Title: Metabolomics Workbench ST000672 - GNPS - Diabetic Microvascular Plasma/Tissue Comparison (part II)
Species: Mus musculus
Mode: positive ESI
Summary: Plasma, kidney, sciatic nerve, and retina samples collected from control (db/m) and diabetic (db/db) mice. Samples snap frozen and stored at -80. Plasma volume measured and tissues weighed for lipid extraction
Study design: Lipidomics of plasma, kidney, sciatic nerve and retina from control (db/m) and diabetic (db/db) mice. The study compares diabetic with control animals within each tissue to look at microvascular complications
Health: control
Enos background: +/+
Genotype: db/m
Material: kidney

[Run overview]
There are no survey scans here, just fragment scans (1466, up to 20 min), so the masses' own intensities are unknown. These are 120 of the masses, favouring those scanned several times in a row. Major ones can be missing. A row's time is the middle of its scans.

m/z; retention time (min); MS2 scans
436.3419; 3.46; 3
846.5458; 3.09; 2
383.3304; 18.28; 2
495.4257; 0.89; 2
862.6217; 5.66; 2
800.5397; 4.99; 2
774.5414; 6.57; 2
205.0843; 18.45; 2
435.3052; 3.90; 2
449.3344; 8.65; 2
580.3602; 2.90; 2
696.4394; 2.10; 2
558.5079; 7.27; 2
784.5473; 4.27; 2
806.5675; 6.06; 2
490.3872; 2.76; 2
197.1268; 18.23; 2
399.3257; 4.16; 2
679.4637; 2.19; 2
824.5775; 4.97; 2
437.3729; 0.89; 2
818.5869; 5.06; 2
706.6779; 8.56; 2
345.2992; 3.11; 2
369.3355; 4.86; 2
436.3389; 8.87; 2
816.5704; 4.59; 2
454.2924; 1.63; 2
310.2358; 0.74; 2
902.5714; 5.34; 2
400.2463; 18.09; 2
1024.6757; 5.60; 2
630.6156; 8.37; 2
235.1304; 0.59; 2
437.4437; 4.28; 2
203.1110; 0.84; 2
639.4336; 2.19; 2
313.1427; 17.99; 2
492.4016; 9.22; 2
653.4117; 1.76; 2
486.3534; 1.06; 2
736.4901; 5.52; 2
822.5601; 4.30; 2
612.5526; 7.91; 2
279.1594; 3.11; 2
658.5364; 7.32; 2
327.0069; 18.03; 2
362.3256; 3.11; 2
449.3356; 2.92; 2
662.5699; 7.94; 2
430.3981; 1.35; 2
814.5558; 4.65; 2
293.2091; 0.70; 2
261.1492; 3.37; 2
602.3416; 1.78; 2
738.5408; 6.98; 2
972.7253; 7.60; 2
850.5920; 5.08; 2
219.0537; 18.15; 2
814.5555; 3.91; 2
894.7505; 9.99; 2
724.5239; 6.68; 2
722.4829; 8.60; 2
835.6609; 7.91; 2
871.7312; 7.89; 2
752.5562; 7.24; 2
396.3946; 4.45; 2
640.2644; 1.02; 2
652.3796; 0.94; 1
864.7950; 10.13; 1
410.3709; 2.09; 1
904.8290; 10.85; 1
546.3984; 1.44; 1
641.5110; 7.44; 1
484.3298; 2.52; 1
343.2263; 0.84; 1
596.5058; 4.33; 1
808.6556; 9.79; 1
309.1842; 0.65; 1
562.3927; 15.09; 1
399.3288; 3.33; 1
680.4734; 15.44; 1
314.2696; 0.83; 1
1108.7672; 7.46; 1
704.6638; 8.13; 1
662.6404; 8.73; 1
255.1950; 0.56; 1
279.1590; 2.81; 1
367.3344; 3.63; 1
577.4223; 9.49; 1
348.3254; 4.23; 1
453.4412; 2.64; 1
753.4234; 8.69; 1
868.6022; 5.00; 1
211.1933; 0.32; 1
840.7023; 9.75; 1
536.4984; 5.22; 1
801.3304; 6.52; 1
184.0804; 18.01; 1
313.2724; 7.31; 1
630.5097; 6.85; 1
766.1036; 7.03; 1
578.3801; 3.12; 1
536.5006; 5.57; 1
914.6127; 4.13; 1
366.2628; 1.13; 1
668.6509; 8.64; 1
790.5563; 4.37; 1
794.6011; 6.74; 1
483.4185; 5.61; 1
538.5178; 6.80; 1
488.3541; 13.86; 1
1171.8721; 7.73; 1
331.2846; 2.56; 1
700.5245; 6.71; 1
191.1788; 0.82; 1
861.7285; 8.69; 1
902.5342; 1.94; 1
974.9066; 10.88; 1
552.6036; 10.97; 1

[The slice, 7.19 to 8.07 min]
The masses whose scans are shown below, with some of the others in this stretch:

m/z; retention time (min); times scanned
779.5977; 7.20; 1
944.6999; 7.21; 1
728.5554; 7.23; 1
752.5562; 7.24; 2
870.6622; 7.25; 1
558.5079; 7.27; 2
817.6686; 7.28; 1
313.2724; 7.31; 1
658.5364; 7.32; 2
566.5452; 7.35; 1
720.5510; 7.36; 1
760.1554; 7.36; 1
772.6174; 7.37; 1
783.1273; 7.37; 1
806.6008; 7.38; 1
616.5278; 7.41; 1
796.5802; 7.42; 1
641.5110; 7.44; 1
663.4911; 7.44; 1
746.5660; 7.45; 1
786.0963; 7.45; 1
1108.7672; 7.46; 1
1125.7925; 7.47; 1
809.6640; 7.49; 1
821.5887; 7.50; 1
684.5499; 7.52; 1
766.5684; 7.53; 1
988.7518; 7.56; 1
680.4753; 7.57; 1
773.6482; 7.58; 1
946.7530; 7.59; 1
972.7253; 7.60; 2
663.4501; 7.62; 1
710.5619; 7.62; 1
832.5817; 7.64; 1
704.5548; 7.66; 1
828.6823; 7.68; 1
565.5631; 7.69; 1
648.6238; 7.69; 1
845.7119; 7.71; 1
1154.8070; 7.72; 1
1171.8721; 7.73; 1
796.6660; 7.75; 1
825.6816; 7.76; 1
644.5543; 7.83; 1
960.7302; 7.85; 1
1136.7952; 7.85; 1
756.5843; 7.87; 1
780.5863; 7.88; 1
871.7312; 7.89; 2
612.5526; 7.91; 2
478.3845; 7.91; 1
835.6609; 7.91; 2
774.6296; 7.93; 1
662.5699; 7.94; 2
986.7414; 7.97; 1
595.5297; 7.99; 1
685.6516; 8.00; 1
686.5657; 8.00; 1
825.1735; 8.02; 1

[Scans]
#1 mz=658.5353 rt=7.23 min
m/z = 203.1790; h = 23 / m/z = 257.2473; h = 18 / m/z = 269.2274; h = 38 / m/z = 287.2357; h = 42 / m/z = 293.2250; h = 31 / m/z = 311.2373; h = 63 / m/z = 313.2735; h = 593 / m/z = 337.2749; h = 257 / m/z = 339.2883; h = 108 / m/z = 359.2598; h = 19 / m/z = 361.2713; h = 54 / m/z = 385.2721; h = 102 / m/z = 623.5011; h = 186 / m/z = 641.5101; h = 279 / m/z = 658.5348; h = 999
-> Lipid: DG 38:6 (C41H68O5, [M+NH4]+). Only the total of carbons and double bonds is known.
Peak assignments: 269.2274 C20H29+ | 287.2357 C20H31O+ | 293.2250 C22H29+ | 311.2373 C22H31O+ | 313.2735 C19H37O3+ | 337.2749 C21H37O3+ | 339.2883 C21H39O3+ | 361.2713 C23H37O3+ | 385.2721 C25H37O3+ | 623.5011 C41H67O4+ | 641.5101 C41H69O5+ | 658.5348 C41H72NO5+ (precursor)

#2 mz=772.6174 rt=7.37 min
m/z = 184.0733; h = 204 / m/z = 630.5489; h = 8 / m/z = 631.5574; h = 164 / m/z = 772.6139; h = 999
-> Lipid: PC O-36:2 (C44H86NO7P, [M+H]+). Sum composition; the individual chains are not resolved.

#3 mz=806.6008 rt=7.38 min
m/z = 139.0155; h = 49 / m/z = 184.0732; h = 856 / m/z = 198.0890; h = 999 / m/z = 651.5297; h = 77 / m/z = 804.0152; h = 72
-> Ion formula probably C47H85NO7P+. (p = 0.53).
Peak assignments: 139.0155 C3H8O4P+ | 198.0890 C6H17NO4P+

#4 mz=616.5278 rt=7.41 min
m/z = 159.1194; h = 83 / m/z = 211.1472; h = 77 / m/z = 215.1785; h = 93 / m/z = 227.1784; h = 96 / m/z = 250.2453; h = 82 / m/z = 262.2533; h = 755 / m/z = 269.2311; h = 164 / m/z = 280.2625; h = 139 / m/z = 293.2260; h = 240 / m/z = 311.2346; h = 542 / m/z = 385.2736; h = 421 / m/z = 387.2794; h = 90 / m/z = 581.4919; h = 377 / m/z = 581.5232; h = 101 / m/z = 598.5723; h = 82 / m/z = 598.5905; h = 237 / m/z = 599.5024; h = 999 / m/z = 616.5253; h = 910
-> Composition C39H70NO4+; not identified further. (p = 0.91).
Peak assignments: 211.1472 C16H19+ | 215.1785 C16H23+ | 227.1784 C17H23+ | 262.2533 C18H32N+ | 280.2625 C18H34NO+ | 293.2260 C22H29+ | 311.2346 C22H31O+ | 581.4919 C39H65O3+ | 599.5024 C39H67O4+ | 616.5253 C39H70NO4+ (precursor)

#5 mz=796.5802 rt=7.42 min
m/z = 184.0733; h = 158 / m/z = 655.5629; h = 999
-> Composition C45H83NO8P+; not identified further. (p = 1.00).
Peak assignments: 655.5629 C43H75O4+

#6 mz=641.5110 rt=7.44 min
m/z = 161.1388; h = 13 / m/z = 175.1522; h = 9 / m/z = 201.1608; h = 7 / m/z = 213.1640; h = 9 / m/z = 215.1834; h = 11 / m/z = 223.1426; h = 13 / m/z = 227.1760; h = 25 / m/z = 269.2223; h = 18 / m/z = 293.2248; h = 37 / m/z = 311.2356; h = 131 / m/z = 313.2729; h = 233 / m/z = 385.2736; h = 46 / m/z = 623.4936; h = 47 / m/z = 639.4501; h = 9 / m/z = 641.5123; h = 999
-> Ion formula probably C41H69O5+.
Peak assignments: 213.1640 C16H21+ | 293.2248 C22H29+ | 311.2356 C22H31O+ | 313.2729 C19H37O3+ | 385.2736 C25H37O3+ | 641.5123 C41H69O5+ (precursor)

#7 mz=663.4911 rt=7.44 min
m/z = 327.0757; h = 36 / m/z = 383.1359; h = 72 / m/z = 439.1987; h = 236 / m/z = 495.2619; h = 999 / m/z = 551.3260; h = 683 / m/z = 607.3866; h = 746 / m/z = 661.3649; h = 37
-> Composition C41H68NaO5+; not identified further. Another ion of the same compound would help confirm this.

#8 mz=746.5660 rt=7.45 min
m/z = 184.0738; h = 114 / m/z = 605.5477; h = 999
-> Composition C41H81NO8P+; not identified further. (p = 1.00). Likely class: Glycerophospholipids.
Peak assignments: 605.5477 C39H73O4+

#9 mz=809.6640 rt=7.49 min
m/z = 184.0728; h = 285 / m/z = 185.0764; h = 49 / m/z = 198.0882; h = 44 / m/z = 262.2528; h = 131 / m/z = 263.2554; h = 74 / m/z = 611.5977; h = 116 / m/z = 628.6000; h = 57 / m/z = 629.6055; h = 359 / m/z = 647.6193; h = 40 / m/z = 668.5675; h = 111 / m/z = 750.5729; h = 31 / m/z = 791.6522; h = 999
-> Ion formula probably C48H90NO8+. What was isolated is the M+1 isotope of that ion.

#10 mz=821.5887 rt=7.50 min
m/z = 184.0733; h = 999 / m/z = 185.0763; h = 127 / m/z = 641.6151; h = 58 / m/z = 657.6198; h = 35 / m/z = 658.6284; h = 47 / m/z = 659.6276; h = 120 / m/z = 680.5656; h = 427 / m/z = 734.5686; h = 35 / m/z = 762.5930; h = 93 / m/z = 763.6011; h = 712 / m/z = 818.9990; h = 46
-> Ion formula probably C47H83NO8P+. What was isolated is the M+1 isotope of that ion. (p = 0.67)

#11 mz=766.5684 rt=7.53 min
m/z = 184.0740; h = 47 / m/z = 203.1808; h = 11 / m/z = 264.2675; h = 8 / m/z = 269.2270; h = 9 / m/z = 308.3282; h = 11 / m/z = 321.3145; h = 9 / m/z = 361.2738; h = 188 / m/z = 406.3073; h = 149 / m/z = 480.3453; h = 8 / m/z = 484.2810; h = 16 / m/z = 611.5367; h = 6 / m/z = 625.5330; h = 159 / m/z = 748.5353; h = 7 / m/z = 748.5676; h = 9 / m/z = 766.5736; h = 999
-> Ion formula probably C44H81NO7P+. A better scan would help confirm this. (p = 0.70).
Peak assignments: 203.1808 C15H23+ | 264.2675 C18H34N+ | 269.2270 C20H29+ | 321.3145 C22H41O+ | 361.2738 C23H37O3+ | 480.3453 C24H51NO6P+ | 484.2810 C25H43NO6P+ | 625.5330 C38H74O4P+ | 748.5676 C44H79NO6P+ | 766.5736 C44H81NO7P+ (precursor)

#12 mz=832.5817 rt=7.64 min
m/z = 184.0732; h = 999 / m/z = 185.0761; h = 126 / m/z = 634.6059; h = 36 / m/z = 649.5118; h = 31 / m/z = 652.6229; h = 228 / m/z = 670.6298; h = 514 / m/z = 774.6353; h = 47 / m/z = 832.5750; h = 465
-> Fragments are those of a phosphatidylcholine. Mass fits PC 40:7, C48H82NO8P, as [M+H]+. Only the total of carbons and double bonds is known.

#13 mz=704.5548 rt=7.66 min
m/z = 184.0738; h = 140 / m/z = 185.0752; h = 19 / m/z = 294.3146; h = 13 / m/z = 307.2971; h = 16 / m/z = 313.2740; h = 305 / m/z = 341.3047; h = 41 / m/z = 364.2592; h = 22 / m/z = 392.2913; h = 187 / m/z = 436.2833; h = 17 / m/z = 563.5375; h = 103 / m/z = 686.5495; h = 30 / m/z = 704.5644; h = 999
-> Composition C39H79NO7P+; not identified further. (p = 0.99).
Peak assignments: 294.3146 C20H40N+ | 313.2740 C19H37O3+ | 341.3047 C21H41O3+ | 364.2592 C18H39NO4P+ | 392.2913 C20H43NO4P+ | 436.2833 C21H43NO6P+ | 563.5375 C37H71O3+ | 686.5495 C39H77NO6P+ | 704.5644 C39H79NO7P+ (precursor)

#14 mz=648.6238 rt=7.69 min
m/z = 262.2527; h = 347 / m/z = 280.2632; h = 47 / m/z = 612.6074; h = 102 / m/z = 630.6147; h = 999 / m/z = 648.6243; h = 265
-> Composition C42H82NO3+; not identified further. (p = 1.00). Likely class: Sphingolipids.
Peak assignments: 262.2527 C18H32N+ | 280.2632 C18H34NO+ | 612.6074 C42H78NO+ | 630.6147 C42H80NO2+ | 648.6243 C42H82NO3+ (precursor)

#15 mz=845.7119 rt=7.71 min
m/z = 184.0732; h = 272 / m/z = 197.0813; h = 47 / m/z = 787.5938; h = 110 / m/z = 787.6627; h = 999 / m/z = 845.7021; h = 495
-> Ion formula probably C48H97N2O9+. Another ion of the same compound would help confirm this. (p = 0.57).
Peak assignments: 197.0813 C10H13O4+ | 787.6627 C46H91O9+

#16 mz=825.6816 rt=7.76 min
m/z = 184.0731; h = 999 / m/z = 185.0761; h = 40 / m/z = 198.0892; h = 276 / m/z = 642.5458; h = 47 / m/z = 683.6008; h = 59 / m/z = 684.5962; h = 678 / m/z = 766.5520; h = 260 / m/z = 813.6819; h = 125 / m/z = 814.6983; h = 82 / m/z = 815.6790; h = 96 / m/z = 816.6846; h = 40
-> Composition C48H94N2O6P+; not identified further. (p = 0.95). Likely class: Sphingolipids.
Peak assignments: 198.0892 C6H17NO4P+

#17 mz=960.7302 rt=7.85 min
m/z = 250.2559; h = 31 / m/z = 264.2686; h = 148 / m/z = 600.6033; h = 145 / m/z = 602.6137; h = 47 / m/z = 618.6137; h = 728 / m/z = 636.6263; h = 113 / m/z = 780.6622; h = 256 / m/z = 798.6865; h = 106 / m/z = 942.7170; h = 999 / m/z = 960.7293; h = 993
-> Likely formula C53H101NO13 ([M+H]+, ion C53H102NO13+). (p = 1.00). Likely class: Sphingolipids.
Peak assignments: 264.2686 C18H34N+ | 600.6033 C41H78NO+ | 618.6137 C41H80NO2+ | 636.6263 C41H82NO3+ | 798.6865 C47H92NO8+ | 942.7170 C53H100NO12+ | 960.7293 C53H102NO13+ (precursor)

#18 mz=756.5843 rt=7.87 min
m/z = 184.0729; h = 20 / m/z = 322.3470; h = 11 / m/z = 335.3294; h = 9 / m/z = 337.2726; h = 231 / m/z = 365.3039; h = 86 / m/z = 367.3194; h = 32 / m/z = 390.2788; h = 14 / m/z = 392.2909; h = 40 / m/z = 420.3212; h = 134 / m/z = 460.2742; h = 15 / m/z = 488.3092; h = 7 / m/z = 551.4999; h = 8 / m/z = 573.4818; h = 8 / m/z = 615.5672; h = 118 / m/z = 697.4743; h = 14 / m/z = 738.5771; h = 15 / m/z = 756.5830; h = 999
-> Precursor ion composition C43H83NO7P+; no structure assigned.
Peak assignments: 322.3470 C22H44N+ | 335.3294 C23H43O+ | 337.2726 C21H37O3+ | 365.3039 C23H41O3+ | 367.3194 C23H43O3+ | 392.2909 C20H43NO4P+ | 420.3212 C22H47NO4P+ | 738.5771 C43H81NO6P+ | 756.5830 C43H83NO7P+ (precursor)

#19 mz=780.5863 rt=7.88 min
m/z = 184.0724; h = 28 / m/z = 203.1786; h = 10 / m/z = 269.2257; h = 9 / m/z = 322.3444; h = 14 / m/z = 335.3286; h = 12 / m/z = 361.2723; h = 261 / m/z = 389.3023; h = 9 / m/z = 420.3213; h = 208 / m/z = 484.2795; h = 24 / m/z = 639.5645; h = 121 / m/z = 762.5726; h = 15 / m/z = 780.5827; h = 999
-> Level 4: C45H83NO7P+.
Peak assignments: 322.3444 C22H44N+ | 335.3286 C23H43O+ | 361.2723 C23H37O3+ | 420.3213 C22H47NO4P+ | 484.2795 C25H43NO6P+ | 780.5827 C45H83NO7P+ (precursor)

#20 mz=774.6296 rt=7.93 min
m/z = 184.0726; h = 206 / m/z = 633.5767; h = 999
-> A weak lead: PC O-36:1, C44H88NO7P, [M+H]+. A better scan would help confirm this. (p = 0.57)

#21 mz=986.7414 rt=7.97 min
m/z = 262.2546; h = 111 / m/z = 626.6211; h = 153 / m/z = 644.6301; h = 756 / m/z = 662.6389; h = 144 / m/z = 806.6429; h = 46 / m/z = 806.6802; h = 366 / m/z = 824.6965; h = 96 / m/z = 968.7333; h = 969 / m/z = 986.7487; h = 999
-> Likely formula C55H103NO13 ([M+H]+, ion C55H104NO13+). (p = 0.98). Likely class: Sphingolipids.
Peak assignments: 262.2546 C18H32N+ | 644.6301 C43H82NO2+ | 824.6965 C49H94NO8+ | 968.7333 C55H102NO12+ | 986.7487 C55H104NO13+ (precursor)

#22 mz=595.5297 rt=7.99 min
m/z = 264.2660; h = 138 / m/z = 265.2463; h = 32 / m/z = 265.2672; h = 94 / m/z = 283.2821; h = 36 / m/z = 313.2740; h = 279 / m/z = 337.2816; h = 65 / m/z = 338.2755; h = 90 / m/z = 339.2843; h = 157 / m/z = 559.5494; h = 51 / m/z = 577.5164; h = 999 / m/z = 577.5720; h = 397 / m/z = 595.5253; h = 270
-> Likely formula C37H70O5 ([M+H]+, ion C37H71O5+). (p = 0.97). Likely class: Glycerolipids.
Peak assignments: 313.2740 C19H37O3+ | 577.5164 C37H69O4+ | 595.5253 C37H71O5+ (precursor)

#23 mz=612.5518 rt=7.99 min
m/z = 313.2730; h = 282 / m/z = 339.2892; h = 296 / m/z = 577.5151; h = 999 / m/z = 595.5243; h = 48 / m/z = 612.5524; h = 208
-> Appears at about the same time as scan 22, and together they fit one molecule, C37H70O5, as [M+H]+ there and [M+NH4]+ here. Level 3: DG 16:0_18:1 | C37H70O5 | [M+NH4]+.
Peak assignments: 313.2730 C19H37O3+ | 339.2892 C21H39O3+ | 577.5151 C37H69O4+ | 612.5524 C37H74NO5+ (precursor)

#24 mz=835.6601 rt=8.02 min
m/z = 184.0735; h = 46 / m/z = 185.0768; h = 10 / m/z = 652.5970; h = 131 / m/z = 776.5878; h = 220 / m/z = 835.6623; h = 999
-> Lipid SM 42:2;O2 (C47H93N2O6P, [M+Na]+); chains and positions are not fixed. (p = 0.95).
Peak assignments: 776.5878 C44H84NNaO6P+ | 835.6623 C47H93N2NaO6P+ (precursor)

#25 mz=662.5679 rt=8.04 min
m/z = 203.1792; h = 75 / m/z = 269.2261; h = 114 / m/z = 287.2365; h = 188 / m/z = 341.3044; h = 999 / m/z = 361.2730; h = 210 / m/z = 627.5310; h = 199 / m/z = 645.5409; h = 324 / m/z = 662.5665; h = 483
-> Level 3: DG 18:0_20:4 | C41H72O5 | [M+NH4]+.
Peak assignments: 203.1792 C15H23+ | 269.2261 C20H29+ | 287.2365 C20H31O+ | 341.3044 C21H41O3+ | 361.2730 C23H37O3+ | 627.5310 C41H71O4+ | 645.5409 C41H73O5+ | 662.5665 C41H76NO5+ (precursor)

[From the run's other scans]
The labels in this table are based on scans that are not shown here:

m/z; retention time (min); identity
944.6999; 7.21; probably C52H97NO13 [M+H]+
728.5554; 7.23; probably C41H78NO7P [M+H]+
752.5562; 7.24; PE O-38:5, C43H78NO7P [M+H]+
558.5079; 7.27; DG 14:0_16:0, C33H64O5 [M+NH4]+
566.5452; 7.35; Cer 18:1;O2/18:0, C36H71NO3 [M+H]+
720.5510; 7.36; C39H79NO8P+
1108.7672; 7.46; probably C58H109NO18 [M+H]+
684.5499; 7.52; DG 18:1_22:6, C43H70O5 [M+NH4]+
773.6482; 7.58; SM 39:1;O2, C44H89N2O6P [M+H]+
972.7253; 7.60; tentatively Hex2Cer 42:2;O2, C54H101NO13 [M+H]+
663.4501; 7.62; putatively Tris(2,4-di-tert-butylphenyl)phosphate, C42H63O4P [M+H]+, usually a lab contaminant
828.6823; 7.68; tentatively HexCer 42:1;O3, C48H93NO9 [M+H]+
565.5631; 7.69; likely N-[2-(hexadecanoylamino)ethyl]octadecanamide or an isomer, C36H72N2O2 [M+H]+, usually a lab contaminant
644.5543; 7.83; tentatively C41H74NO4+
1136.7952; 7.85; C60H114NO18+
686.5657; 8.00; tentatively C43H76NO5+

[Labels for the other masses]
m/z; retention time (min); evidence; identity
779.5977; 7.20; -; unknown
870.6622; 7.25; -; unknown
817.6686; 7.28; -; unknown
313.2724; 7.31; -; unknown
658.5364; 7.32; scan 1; DG 38:6, C41H68O5 [M+NH4]+
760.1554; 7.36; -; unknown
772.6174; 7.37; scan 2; PC O-36:2, C44H86NO7P [M+H]+
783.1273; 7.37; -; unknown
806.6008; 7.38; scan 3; tentatively C47H85NO7P+
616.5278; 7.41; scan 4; C39H70NO4+
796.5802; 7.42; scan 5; C45H83NO8P+
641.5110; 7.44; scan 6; tentatively C41H69O5+
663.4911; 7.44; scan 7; probably C41H68NaO5+
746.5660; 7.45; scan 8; C41H81NO8P+
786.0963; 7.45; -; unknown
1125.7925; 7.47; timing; probably [M+NH4]+ of the molecule that gives 1108.7672 (C58H109NO18)
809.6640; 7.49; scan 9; perhaps an isotope peak of C48H90NO8+
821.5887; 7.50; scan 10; perhaps an isotope peak of C47H83NO8P+
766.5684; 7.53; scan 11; tentatively C44H81NO7P+
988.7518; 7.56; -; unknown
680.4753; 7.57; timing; probably [M+NH4]+ of the molecule that gives 663.4501 (putatively Tris(2,4-di-tert-butylphenyl)phosphate), usually a lab contaminant
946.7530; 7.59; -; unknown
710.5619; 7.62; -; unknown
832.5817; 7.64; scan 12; PC 40:7, C48H82NO8P [M+H]+
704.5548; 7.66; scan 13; C39H79NO7P+
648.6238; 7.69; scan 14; C42H82NO3+
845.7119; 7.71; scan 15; tentatively C48H97N2O9+
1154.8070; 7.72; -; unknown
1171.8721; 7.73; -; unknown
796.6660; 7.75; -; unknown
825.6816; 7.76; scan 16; C48H94N2O6P+
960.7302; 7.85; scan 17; probably C53H101NO13 [M+H]+
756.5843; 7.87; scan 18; C43H83NO7P+
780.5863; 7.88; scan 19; C45H83NO7P+
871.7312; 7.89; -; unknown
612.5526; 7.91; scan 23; DG 16:0_18:1, C37H70O5 [M+NH4]+
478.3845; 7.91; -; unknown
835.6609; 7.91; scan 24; SM 42:2;O2, C47H93N2O6P [M+Na]+
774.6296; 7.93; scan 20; tentatively PC O-36:1, C44H88NO7P [M+H]+
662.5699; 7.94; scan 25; DG 18:0_20:4, C41H72O5 [M+NH4]+
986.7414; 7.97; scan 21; probably C55H103NO13 [M+H]+
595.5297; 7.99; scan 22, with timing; probably [M+H]+ of the molecule that gives 612.5526 (DG 16:0_18:1)
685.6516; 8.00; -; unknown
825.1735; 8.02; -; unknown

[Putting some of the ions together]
- At 7.46 min, 2 masses probably come from one molecule, C58H109NO18: 1108.7672 [M+H]+ and 1125.7925 [M+NH4]+.
- At 7.62 min, 2 masses probably come from one molecule, putatively Tris(2,4-di-tert-butylphenyl)phosphate (C42H63O4P), usually a lab contaminant: 663.4501 [M+H]+ and 680.4753 [M+NH4]+.
- At 7.91 min, 2 masses probably come from one molecule, DG 16:0_18:1 (C37H70O5): 612.5526 [M+NH4]+ and 595.5297 [M+H]+.